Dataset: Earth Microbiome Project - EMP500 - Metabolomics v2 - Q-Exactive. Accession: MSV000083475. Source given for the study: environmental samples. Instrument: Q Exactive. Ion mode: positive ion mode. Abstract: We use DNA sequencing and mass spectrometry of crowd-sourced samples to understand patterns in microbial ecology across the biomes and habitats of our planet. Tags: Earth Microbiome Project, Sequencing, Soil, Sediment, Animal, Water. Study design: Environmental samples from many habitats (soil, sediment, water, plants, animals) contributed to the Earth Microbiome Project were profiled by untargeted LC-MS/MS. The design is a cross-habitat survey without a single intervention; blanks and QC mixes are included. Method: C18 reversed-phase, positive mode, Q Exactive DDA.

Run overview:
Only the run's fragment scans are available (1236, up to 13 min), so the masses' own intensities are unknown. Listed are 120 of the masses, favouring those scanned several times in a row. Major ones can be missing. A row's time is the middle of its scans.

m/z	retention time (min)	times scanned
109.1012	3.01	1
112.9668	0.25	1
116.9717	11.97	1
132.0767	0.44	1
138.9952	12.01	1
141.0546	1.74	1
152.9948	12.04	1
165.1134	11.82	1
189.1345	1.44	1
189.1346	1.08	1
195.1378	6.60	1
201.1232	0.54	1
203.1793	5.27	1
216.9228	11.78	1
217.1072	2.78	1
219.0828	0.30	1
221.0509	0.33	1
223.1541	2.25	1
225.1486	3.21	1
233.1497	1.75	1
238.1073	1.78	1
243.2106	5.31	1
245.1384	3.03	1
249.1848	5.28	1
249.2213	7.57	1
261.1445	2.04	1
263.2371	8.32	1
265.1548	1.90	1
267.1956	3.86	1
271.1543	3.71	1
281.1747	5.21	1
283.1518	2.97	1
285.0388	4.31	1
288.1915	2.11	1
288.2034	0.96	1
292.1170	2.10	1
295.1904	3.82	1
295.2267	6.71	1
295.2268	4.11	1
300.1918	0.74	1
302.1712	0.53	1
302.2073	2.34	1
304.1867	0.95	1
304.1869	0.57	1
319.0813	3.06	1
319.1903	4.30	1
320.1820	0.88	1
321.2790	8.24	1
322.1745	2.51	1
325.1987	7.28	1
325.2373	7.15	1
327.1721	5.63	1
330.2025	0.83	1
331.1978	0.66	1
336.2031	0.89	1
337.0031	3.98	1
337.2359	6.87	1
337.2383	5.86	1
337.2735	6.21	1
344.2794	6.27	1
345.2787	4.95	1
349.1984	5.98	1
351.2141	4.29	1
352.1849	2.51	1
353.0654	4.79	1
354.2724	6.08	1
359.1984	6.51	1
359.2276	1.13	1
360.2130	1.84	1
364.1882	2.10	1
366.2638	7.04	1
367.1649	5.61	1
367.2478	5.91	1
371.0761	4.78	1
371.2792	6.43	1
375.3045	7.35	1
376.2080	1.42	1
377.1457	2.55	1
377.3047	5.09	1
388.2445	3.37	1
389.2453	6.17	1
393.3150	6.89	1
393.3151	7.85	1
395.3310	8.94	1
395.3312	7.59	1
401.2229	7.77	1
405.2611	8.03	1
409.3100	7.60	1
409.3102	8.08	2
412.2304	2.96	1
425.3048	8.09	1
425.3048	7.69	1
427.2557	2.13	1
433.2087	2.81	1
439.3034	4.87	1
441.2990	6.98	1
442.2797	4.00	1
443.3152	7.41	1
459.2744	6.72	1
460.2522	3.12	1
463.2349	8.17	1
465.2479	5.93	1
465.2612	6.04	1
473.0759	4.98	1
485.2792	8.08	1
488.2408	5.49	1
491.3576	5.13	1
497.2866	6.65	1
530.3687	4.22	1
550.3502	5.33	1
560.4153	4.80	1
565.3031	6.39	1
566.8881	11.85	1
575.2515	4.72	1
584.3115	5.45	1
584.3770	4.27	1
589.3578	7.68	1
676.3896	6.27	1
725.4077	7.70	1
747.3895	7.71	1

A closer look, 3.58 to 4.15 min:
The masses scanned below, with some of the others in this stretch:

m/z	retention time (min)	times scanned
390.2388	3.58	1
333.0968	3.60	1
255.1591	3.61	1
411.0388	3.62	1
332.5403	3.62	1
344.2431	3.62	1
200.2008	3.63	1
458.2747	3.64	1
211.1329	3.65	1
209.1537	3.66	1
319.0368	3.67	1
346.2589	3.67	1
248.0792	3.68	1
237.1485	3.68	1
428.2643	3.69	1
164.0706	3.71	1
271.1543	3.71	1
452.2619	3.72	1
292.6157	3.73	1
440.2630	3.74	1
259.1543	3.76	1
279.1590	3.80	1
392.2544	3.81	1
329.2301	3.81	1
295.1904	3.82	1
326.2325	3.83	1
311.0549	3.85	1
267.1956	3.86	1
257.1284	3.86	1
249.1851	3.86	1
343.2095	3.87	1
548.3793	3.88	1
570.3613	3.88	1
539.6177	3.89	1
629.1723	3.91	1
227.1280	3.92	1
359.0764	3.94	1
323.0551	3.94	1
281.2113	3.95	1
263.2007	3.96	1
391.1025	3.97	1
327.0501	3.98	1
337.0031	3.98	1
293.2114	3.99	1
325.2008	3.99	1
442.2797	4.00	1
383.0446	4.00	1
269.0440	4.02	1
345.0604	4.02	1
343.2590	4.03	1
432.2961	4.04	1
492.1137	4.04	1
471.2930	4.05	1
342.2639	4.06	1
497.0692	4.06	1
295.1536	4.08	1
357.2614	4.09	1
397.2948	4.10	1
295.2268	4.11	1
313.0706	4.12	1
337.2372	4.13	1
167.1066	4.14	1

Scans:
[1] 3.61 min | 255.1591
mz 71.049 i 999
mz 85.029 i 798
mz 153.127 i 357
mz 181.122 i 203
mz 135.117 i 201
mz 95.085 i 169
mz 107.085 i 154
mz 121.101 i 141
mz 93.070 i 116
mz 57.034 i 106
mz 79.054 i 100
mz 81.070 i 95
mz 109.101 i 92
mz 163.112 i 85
Ion formula C14H23O4+; adduct and structure open.
Peaks:
  181.122 C11H17O2+
  163.112 C11H15O+
  153.127 C10H17O+
  109.101 C8H13+
  107.085 C8H11+
  95.085 C7H11+
  93.070 C7H9+
  85.029 C4H5O2+
  81.070 C6H9+
  79.054 C6H7+
  71.049 C4H7O+
  57.034 C3H5O+

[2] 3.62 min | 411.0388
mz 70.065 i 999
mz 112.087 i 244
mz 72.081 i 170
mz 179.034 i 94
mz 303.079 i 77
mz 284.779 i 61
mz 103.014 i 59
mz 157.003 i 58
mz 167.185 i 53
By mass alone: 112.087 C5H10N3+, 72.081 C4H10N+, 70.065 C4H8N+. Commonly read as 70.065 (proline immonium), though other structures fit.

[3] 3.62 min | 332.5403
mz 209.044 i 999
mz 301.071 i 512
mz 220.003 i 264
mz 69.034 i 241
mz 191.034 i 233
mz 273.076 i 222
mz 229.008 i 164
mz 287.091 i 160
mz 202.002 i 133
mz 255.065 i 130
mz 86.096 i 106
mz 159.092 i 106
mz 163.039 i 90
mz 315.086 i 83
By mass alone: 86.096 C5H12N+, 69.034 C4H5O+.

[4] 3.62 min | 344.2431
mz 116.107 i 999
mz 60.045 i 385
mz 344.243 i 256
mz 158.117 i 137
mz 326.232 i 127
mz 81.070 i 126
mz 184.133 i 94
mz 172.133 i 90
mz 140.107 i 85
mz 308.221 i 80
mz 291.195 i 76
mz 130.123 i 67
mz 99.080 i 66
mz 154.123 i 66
Ion formula C18H34NO5+; adduct and structure open.
Peaks:
  344.243 C18H34NO5+ (precursor)
  326.232 C18H32NO4+
  308.221 C18H30NO3+
  291.195 C18H27O3+
  184.133 C10H18NO2+
  172.133 C9H18NO2+
  158.117 C8H16NO2+
  154.123 C9H16NO+
  140.107 C8H14NO+
  130.123 C7H16NO+
  116.107 C6H14NO+
  99.080 C6H11O+
  81.070 C6H9+
  60.045 C2H6NO+

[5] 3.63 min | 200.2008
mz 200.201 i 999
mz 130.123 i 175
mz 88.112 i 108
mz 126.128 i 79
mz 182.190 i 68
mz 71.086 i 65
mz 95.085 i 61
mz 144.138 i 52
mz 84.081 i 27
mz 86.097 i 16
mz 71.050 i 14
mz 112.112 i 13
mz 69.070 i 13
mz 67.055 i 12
Ion C12H26NO+, likely [M+H]+ of C12H25NO; structure open.
Peaks:
  200.201 C12H26NO+ (precursor)
  182.190 C12H24N+
  144.138 C8H18NO+
  130.123 C7H16NO+
  126.128 C8H16N+
  112.112 C7H14N+
  95.085 C7H11+
  88.112 C5H14N+
  86.097 C5H12N+
  84.081 C5H10N+
  71.086 C5H11+
  71.050 C4H7O+
  69.070 C5H9+
  67.055 C5H7+

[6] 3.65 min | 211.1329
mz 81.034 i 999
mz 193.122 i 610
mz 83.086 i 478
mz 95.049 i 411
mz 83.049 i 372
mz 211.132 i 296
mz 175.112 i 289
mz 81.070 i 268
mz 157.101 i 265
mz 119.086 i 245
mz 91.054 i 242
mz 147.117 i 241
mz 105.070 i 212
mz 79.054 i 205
Ion formula C12H19O3+; adduct and structure open.
Ranked candidates for C12H18O3 [M+H]+:
  2-furan-octanoic acid, O=C(O)CCCCCCCc1ccco1 0.29
  none of these 0.71
Peaks:
  211.132 C12H19O3+ (precursor)
  193.122 C12H17O2+
  175.112 C12H15O+
  157.101 C12H13+
  147.117 C11H15+
  119.086 C9H11+
  105.070 C8H9+
  95.049 C6H7O+
  91.054 C7H7+
  83.086 C6H11+
  83.049 C5H7O+
  81.070 C6H9+
  81.034 C5H5O+
  79.054 C6H7+

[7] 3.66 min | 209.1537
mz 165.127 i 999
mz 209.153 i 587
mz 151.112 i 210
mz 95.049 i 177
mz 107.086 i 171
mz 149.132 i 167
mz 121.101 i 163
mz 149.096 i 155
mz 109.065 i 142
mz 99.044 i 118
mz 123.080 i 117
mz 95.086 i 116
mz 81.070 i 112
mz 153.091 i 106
Ion formula C13H21O2+; adduct and structure open.
Peaks:
  209.153 C13H21O2+ (precursor)
  165.127 C11H17O+
  153.091 C9H13O2+
  151.112 C10H15O+
  149.132 C11H17+
  149.096 C10H13O+
  123.080 C8H11O+
  109.065 C7H9O+
  107.086 C8H11+
  99.044 C5H7O2+
  95.086 C7H11+
  95.049 C6H7O+
  81.070 C6H9+

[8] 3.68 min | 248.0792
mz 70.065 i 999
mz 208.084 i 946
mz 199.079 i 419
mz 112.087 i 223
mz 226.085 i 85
By mass alone: 112.087 C5H10N3+, 70.065 C4H8N+. Commonly read as 70.065 (proline immonium), though other structures fit.

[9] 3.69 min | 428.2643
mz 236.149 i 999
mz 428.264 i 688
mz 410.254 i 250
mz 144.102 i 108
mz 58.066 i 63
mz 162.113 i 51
Ion formula probably C22H38NO7+.
Peaks:
  428.264 C22H38NO7+ (precursor)
  410.254 C22H36NO6+
  236.149 C10H22NO5+
  162.113 C7H16NO3+
  144.102 C7H14NO2+
  58.066 C3H8N+

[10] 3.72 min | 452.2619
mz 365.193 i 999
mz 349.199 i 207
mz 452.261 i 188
Ion formula probably C22H39NNaO7+. This ion alone may not settle the call.
Peaks:
  452.261 C22H39NNaO7+ (precursor)
  365.193 C18H30NaO6+
  349.199 C18H30NaO5+

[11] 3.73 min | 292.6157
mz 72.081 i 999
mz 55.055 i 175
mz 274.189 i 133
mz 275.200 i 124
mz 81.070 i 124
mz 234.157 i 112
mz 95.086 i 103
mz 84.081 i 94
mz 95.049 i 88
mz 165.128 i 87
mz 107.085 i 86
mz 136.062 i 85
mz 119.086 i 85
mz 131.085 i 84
By mass alone: 84.081 C5H10N+, 81.070 C6H9+, 72.081 C4H10N+.

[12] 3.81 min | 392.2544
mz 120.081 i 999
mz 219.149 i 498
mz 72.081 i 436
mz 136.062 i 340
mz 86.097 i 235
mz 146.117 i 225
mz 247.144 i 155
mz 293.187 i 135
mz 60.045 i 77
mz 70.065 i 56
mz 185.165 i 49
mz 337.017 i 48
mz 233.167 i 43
Ion C21H34N3O4+, likely [M+H]+ of C21H33N3O4; structure open. Likely class: Polypeptides.
Peaks:
  247.144 C14H19N2O2+
  219.149 C13H19N2O+
  185.165 C10H21N2O+
  146.117 C7H16NO2+
  120.081 C8H10N+
  86.097 C5H12N+
  72.081 C4H10N+
  70.065 C4H8N+
  60.045 C2H6NO+

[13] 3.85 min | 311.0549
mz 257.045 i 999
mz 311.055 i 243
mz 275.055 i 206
Ion formula probably C17H11O6+.
Peaks:
  311.055 C17H11O6+ (precursor)
  257.045 C14H9O5+

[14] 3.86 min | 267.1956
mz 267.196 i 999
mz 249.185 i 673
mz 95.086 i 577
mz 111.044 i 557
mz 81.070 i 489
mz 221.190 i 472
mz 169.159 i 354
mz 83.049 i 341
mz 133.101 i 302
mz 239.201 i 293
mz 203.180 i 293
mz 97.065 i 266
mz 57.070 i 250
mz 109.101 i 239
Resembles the [M+H-2H2O]+ spectrum of bempedoic acid (CC(C)(CCCCCC(O)CCCCCC(C)(C)C(=O)O)C(=O)O, m/z 309.2424); the precursor differs by -C3H6. (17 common, 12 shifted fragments) Ion formula C16H27O3+. Treat the relationship as a lead only.
Peaks:
  267.196 C16H27O3+ (precursor)
  249.185 C16H25O2+
  221.190 C15H25O+
  203.180 C15H23+
  109.101 C8H13+
  97.065 C6H9O+
  95.086 C7H11+
  83.049 C5H7O+
  81.070 C6H9+
  57.070 C4H9+

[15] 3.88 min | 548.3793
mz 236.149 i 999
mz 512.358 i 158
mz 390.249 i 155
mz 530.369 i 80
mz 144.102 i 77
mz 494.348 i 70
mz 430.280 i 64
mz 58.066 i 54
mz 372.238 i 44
Ion C28H54NO9+, likely [M+H]+ of C28H53NO9; structure open.
Peaks:
  530.369 C28H52NO8+
  512.358 C28H50NO7+
  494.348 C28H48NO6+
  430.280 C22H40NO7+
  390.249 C19H36NO7+
  372.238 C19H34NO6+
  236.149 C10H22NO5+
  144.102 C7H14NO2+
  58.066 C3H8N+

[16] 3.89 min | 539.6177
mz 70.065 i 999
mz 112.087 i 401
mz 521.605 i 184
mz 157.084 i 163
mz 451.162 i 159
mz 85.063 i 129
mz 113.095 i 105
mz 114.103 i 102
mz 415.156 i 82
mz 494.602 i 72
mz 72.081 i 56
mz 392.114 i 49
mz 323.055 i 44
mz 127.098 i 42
By mass alone: 114.103 C5H12N3+, 112.087 C5H10N3+, 72.081 C4H10N+, 70.065 C4H8N+. Commonly read as 70.065 (proline immonium), though other structures fit.

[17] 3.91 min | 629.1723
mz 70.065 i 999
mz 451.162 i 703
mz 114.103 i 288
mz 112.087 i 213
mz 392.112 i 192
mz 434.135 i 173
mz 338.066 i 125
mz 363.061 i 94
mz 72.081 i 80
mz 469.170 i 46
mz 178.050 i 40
By mass alone: 114.103 C5H12N3+, 112.087 C5H10N3+, 72.081 C4H10N+, 70.065 C4H8N+. Commonly read as 70.065 (proline immonium), though other structures fit.

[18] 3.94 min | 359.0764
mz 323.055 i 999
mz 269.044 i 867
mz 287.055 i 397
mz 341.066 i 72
Ion formula C18H15O8+; adduct and structure open.
Peaks:
  341.066 C18H13O7+
  323.055 C18H11O6+
  287.055 C15H11O6+
  269.044 C15H9O5+

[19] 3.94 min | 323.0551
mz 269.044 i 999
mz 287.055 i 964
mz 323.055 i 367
Ion formula C18H11O6+; adduct and structure open.
Peaks:
  323.055 C18H11O6+ (precursor)
  269.044 C15H9O5+

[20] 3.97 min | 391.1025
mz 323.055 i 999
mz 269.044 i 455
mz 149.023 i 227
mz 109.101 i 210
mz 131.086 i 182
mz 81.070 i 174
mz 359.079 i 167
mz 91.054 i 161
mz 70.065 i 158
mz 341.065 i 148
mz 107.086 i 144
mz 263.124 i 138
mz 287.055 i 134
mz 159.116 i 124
By mass alone: 159.116 C12H15+, 109.101 C8H13+, 107.086 C8H11+, 91.054 C7H7+, 81.070 C6H9+, 70.065 C4H8N+. Commonly read as 91.054 (benzyl or tropylium), 70.065 (proline immonium), though other structures fit.

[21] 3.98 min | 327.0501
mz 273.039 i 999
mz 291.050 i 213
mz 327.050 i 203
Ion formula C17H11O7+; adduct and structure open. This ion alone may not settle the call.
Peaks:
  327.050 C17H11O7+ (precursor)
  273.039 C14H9O6+

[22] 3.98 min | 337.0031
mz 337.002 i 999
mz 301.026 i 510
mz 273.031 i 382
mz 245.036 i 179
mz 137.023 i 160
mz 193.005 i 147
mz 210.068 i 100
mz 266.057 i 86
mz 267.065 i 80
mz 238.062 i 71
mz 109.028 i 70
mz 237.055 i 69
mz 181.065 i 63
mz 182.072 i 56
Ion formula probably C16H11Cl2O4+.
Peaks:
  337.002 C16H11Cl2O4+ (precursor)
  301.026 C16H10ClO4+
  273.031 C15H10ClO3+
  267.065 C16H11O4+
  245.036 C14H10ClO2+
  238.062 C15H10O3+•
  237.055 C15H9O3+
  210.068 C14H10O2+•
  193.005 C10H6ClO2+
  182.072 C13H10O+•
  181.065 C13H9O+
  137.023 C7H5O3+
  109.028 C6H5O2+

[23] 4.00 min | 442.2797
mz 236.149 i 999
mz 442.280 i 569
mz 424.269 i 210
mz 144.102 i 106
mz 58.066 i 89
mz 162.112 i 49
Ion formula probably C23H40NO7+.
Peaks:
  442.280 C23H40NO7+ (precursor)
  424.269 C23H38NO6+
  236.149 C10H22NO5+
  162.112 C7H16NO3+
  144.102 C7H14NO2+
  58.066 C3H8N+

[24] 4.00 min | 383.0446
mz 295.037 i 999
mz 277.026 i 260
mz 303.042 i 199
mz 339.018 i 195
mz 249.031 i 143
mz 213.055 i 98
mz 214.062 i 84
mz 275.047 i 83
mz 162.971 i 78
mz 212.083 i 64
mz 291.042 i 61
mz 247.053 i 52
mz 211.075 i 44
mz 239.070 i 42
Ion formula probably C18H17Cl2O5+.
Peaks:
  339.018 C16H13Cl2O4+
  303.042 C16H12ClO4+
  295.037 C14H12ClO5+
  291.042 C15H12ClO4+
  277.026 C14H10ClO4+
  275.047 C15H12ClO3+
  249.031 C13H10ClO3+
  247.053 C14H12ClO2+
  239.070 C15H11O3+
  213.055 C13H9O3+
  211.075 C14H11O2+
  162.971 C6H5Cl2O+

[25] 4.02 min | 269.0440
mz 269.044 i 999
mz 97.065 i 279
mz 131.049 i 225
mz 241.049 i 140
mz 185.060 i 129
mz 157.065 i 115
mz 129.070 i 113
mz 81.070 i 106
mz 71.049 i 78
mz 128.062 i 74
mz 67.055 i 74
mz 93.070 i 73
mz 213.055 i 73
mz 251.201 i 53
Neutral losses: CO to 241.049. Ranked ion formulas (unconfirmed): C15H9O5+ 0.65. If right, neutral C15H8O5, [M+H]+. Under C15H9O5+: fragments: 241.049 C14H9O4+, 213.055 C13H9O3+, 185.060 C12H9O2+.

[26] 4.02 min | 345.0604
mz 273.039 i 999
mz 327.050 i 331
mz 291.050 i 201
Ion formula C17H13O8+; adduct and structure open.
Peaks:
  327.050 C17H11O7+
  291.050 C14H11O7+
  273.039 C14H9O6+

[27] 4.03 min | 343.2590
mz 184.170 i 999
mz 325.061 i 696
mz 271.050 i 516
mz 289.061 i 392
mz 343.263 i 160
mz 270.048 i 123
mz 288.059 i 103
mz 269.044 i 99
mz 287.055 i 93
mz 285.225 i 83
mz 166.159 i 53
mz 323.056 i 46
Ion formula probably C18H35N2O4+. This ion alone may not settle the call. Much of the strong signal is not assigned to this ion.

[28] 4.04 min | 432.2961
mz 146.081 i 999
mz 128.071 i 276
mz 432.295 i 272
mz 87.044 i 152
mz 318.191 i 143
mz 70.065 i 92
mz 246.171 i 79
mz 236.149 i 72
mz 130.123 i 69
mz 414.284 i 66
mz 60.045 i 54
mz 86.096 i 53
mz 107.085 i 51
Ion formula probably C22H42NO7+. This scan alone may not settle the call.
Peaks:
  432.295 C22H42NO7+ (precursor)
  414.284 C22H40NO6+
  318.191 C15H28NO6+
  246.171 C12H24NO4+
  236.149 C10H22NO5+
  146.081 C6H12NO3+
  130.123 C7H16NO+
  128.071 C6H10NO2+
  107.085 C8H11+
  87.044 C4H7O2+
  86.096 C5H12N+
  70.065 C4H8N+
  60.045 C2H6NO+

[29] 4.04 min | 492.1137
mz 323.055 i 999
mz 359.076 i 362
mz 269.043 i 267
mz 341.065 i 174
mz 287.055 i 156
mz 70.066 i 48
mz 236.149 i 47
[M+NH4]+ of C22H18O12; a weak lead is Cc1cc(O)c(CO)c2c1C(=O)Oc1c(COC(=O)C=CC(=O)O)c(O)c(C(=O)O)c(C)c1O2 or something close to it. Likely class: Depsides and depsidones.
Ranked candidates:
  Cc1cc(O)c(CO)c2c1C(=O)Oc1c(COC(=O)C=CC(=O)O)c(O)c(C(=O)O)c(C)c1O2 as [M+NH4]+ 0.39
  Cc1cc(O)c(CO)c2c1C(=O)Oc1c(CO)c(O)c(C(=O)NC(CC(=O)O)C(=O)O)c(C)c1O2 as [M+H]+ (in silico) 0.09
  none of these 0.52
Peaks:
  359.076 C18H15O8+
  341.065 C18H13O7+
  323.055 C18H11O6+
  287.055 C15H11O6+

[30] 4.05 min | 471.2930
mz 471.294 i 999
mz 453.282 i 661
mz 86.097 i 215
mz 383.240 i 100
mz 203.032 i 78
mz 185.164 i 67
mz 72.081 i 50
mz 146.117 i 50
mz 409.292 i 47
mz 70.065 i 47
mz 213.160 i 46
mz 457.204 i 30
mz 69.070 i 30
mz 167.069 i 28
Neutral losses: H2O to 453.282. By mass alone: 146.117 C7H16NO2+, 86.097 C5H12N+, 72.081 C4H10N+, 70.065 C4H8N+. Commonly read as 86.097 (leucine or isoleucine immonium), though other structures fit.

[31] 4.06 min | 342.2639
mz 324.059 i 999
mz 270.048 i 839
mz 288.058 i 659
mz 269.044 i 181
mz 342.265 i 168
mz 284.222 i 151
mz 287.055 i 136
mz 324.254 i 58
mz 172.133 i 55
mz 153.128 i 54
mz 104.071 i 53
Ion formula C19H36NO4+; adduct and structure open. This scan alone may not settle the call. Much of the strong signal is not assigned to this ion.

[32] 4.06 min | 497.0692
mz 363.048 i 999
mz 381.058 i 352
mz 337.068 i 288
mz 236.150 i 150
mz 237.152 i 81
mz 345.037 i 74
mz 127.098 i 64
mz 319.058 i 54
Appears at about the same time as scan 29, and together they fit one molecule, C22H18O12, as [M+NH4]+ there and [M+Na]+ here. That would make the ion C22H18NaO12+.
Ranked candidates for C22H18O12 [M+Na]+:
  Cc1cc(O)c(CO)c2c1C(=O)Oc1c(COC(=O)C=CC(=O)O)c(O)c(C(=O)O)c(C)c1O2 0.10
  none of these 0.90
Peaks:
  381.058 C18H14NaO8+
  363.048 C18H12NaO7+
  345.037 C18H10NaO6+
  337.068 C17H14NaO6+
  319.058 C17H12NaO5+

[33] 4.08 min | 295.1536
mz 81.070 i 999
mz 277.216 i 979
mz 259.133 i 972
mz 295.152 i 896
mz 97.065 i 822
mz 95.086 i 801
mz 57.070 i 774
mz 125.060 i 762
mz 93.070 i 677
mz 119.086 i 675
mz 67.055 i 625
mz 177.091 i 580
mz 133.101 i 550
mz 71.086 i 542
Ion formula probably C16H23O5+.
Peaks:
  295.152 C16H23O5+ (precursor)
  259.133 C16H19O3+
  177.091 C11H13O2+
  125.060 C7H9O2+
  119.086 C9H11+
  97.065 C6H9O+
  95.086 C7H11+
  93.070 C7H9+
  81.070 C6H9+
  71.086 C5H11+
  67.055 C5H7+
  57.070 C4H9+

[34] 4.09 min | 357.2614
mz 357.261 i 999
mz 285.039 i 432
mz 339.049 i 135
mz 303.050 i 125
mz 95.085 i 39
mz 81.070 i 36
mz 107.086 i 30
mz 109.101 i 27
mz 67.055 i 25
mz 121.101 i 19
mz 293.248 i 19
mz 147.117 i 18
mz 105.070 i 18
By mass alone: 109.101 C8H13+, 107.086 C8H11+, 95.085 C7H11+, 81.070 C6H9+, 67.055 C5H7+.

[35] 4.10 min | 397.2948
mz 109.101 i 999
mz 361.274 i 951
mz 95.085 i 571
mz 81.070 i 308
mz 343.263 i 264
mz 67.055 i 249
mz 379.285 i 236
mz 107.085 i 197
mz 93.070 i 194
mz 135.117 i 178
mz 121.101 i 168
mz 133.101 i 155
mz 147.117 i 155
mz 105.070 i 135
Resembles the [M+H]+ spectrum of PGE1 alcohol (CCCCCC(O)C=CC1C(O)CC(=O)C1CCCCCCCO, m/z 341.2686); the precursor differs by +C3H4O. 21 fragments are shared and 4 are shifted. Ion C23H41O5+, neutral C23H40O5. The link is tentative.
Peaks:
  379.285 C23H39O4+
  361.274 C23H37O3+
  343.263 C23H35O2+
  109.101 C8H13+
  107.085 C8H11+
  105.070 C8H9+
  95.085 C7H11+
  93.070 C7H9+
  81.070 C6H9+
  67.055 C5H7+

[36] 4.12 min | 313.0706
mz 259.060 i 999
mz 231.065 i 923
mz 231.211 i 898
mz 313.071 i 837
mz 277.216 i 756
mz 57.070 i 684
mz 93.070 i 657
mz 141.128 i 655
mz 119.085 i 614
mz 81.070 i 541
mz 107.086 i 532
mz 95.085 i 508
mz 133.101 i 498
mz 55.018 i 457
Ion formula probably C17H13O6+.

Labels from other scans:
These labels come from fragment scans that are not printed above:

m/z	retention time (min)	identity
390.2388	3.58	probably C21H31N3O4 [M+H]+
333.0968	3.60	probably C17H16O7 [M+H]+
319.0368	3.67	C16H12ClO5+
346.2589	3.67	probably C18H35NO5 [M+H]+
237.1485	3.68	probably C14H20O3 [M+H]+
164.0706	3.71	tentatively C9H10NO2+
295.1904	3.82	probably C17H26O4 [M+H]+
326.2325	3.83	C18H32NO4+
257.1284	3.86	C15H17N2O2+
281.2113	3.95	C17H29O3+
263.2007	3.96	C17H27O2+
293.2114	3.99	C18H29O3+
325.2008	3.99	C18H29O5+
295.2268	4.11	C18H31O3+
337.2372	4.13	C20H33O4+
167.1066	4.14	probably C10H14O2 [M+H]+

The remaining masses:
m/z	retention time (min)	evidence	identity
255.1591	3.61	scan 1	C14H23O4+
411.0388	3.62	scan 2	unassigned
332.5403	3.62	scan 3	unassigned
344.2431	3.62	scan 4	C18H34NO5+
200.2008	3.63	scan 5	probably C12H25NO [M+H]+
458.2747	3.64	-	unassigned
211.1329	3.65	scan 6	C12H19O3+
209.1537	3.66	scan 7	C13H21O2+
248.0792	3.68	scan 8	unassigned
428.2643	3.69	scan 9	tentatively C22H38NO7+
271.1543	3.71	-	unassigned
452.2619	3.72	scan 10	tentatively C22H39NNaO7+
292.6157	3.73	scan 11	unassigned
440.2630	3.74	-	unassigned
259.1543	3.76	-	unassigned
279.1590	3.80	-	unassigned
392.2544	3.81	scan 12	probably C21H33N3O4 [M+H]+
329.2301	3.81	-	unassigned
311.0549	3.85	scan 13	tentatively C17H11O6+
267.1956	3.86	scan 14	C16H27O3+
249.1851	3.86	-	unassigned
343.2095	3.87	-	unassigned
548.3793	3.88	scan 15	probably C28H53NO9 [M+H]+
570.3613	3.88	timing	probably [M+Na]+ of the molecule that gives 548.3793 (C28H53NO9)
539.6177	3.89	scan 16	unassigned
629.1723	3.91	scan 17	unassigned
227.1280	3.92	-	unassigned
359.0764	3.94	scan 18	C18H15O8+
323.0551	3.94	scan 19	C18H11O6+
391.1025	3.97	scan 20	unassigned
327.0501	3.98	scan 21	probably C17H11O7+
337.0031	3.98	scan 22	tentatively C16H11Cl2O4+
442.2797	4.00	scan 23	tentatively C23H40NO7+
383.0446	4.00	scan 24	tentatively C18H17Cl2O5+
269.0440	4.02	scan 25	unassigned
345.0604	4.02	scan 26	C17H13O8+
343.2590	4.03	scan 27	tentatively C18H35N2O4+ (the spectrum may be mixed)
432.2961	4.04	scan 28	tentatively C22H42NO7+
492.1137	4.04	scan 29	tentatively Cc1cc(O)c(CO)c2c1C(=O)Oc1c(COC(=O)C=CC(=O)O)c(O)c(C(=O)O)c(C)c1O2 or an isomer, C22H18O12 [M+NH4]+
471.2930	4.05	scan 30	unassigned
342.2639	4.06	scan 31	probably C19H36NO4+ (the spectrum may be mixed)
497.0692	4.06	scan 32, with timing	probably [M+Na]+ of the molecule that gives 492.1137 (C22H18O12)
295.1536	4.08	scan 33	tentatively C16H23O5+
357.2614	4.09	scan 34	unassigned
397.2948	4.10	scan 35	probably C23H40O5 [M+H]+
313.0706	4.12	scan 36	tentatively C17H13O6+

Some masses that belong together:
- At 3.88 min, 2 masses probably come from one molecule, C28H53NO9: 548.3793 [M+H]+ and 570.3613 [M+Na]+.
- At 4.04 min, 2 masses probably come from one molecule, tentatively Cc1cc(O)c(CO)c2c1C(=O)Oc1c(COC(=O)C=CC(=O)O)c(O)c(C(=O)O)c(C)c1O2 or an isomer (C22H18O12): 492.1137 [M+NH4]+ and 497.0692 [M+Na]+.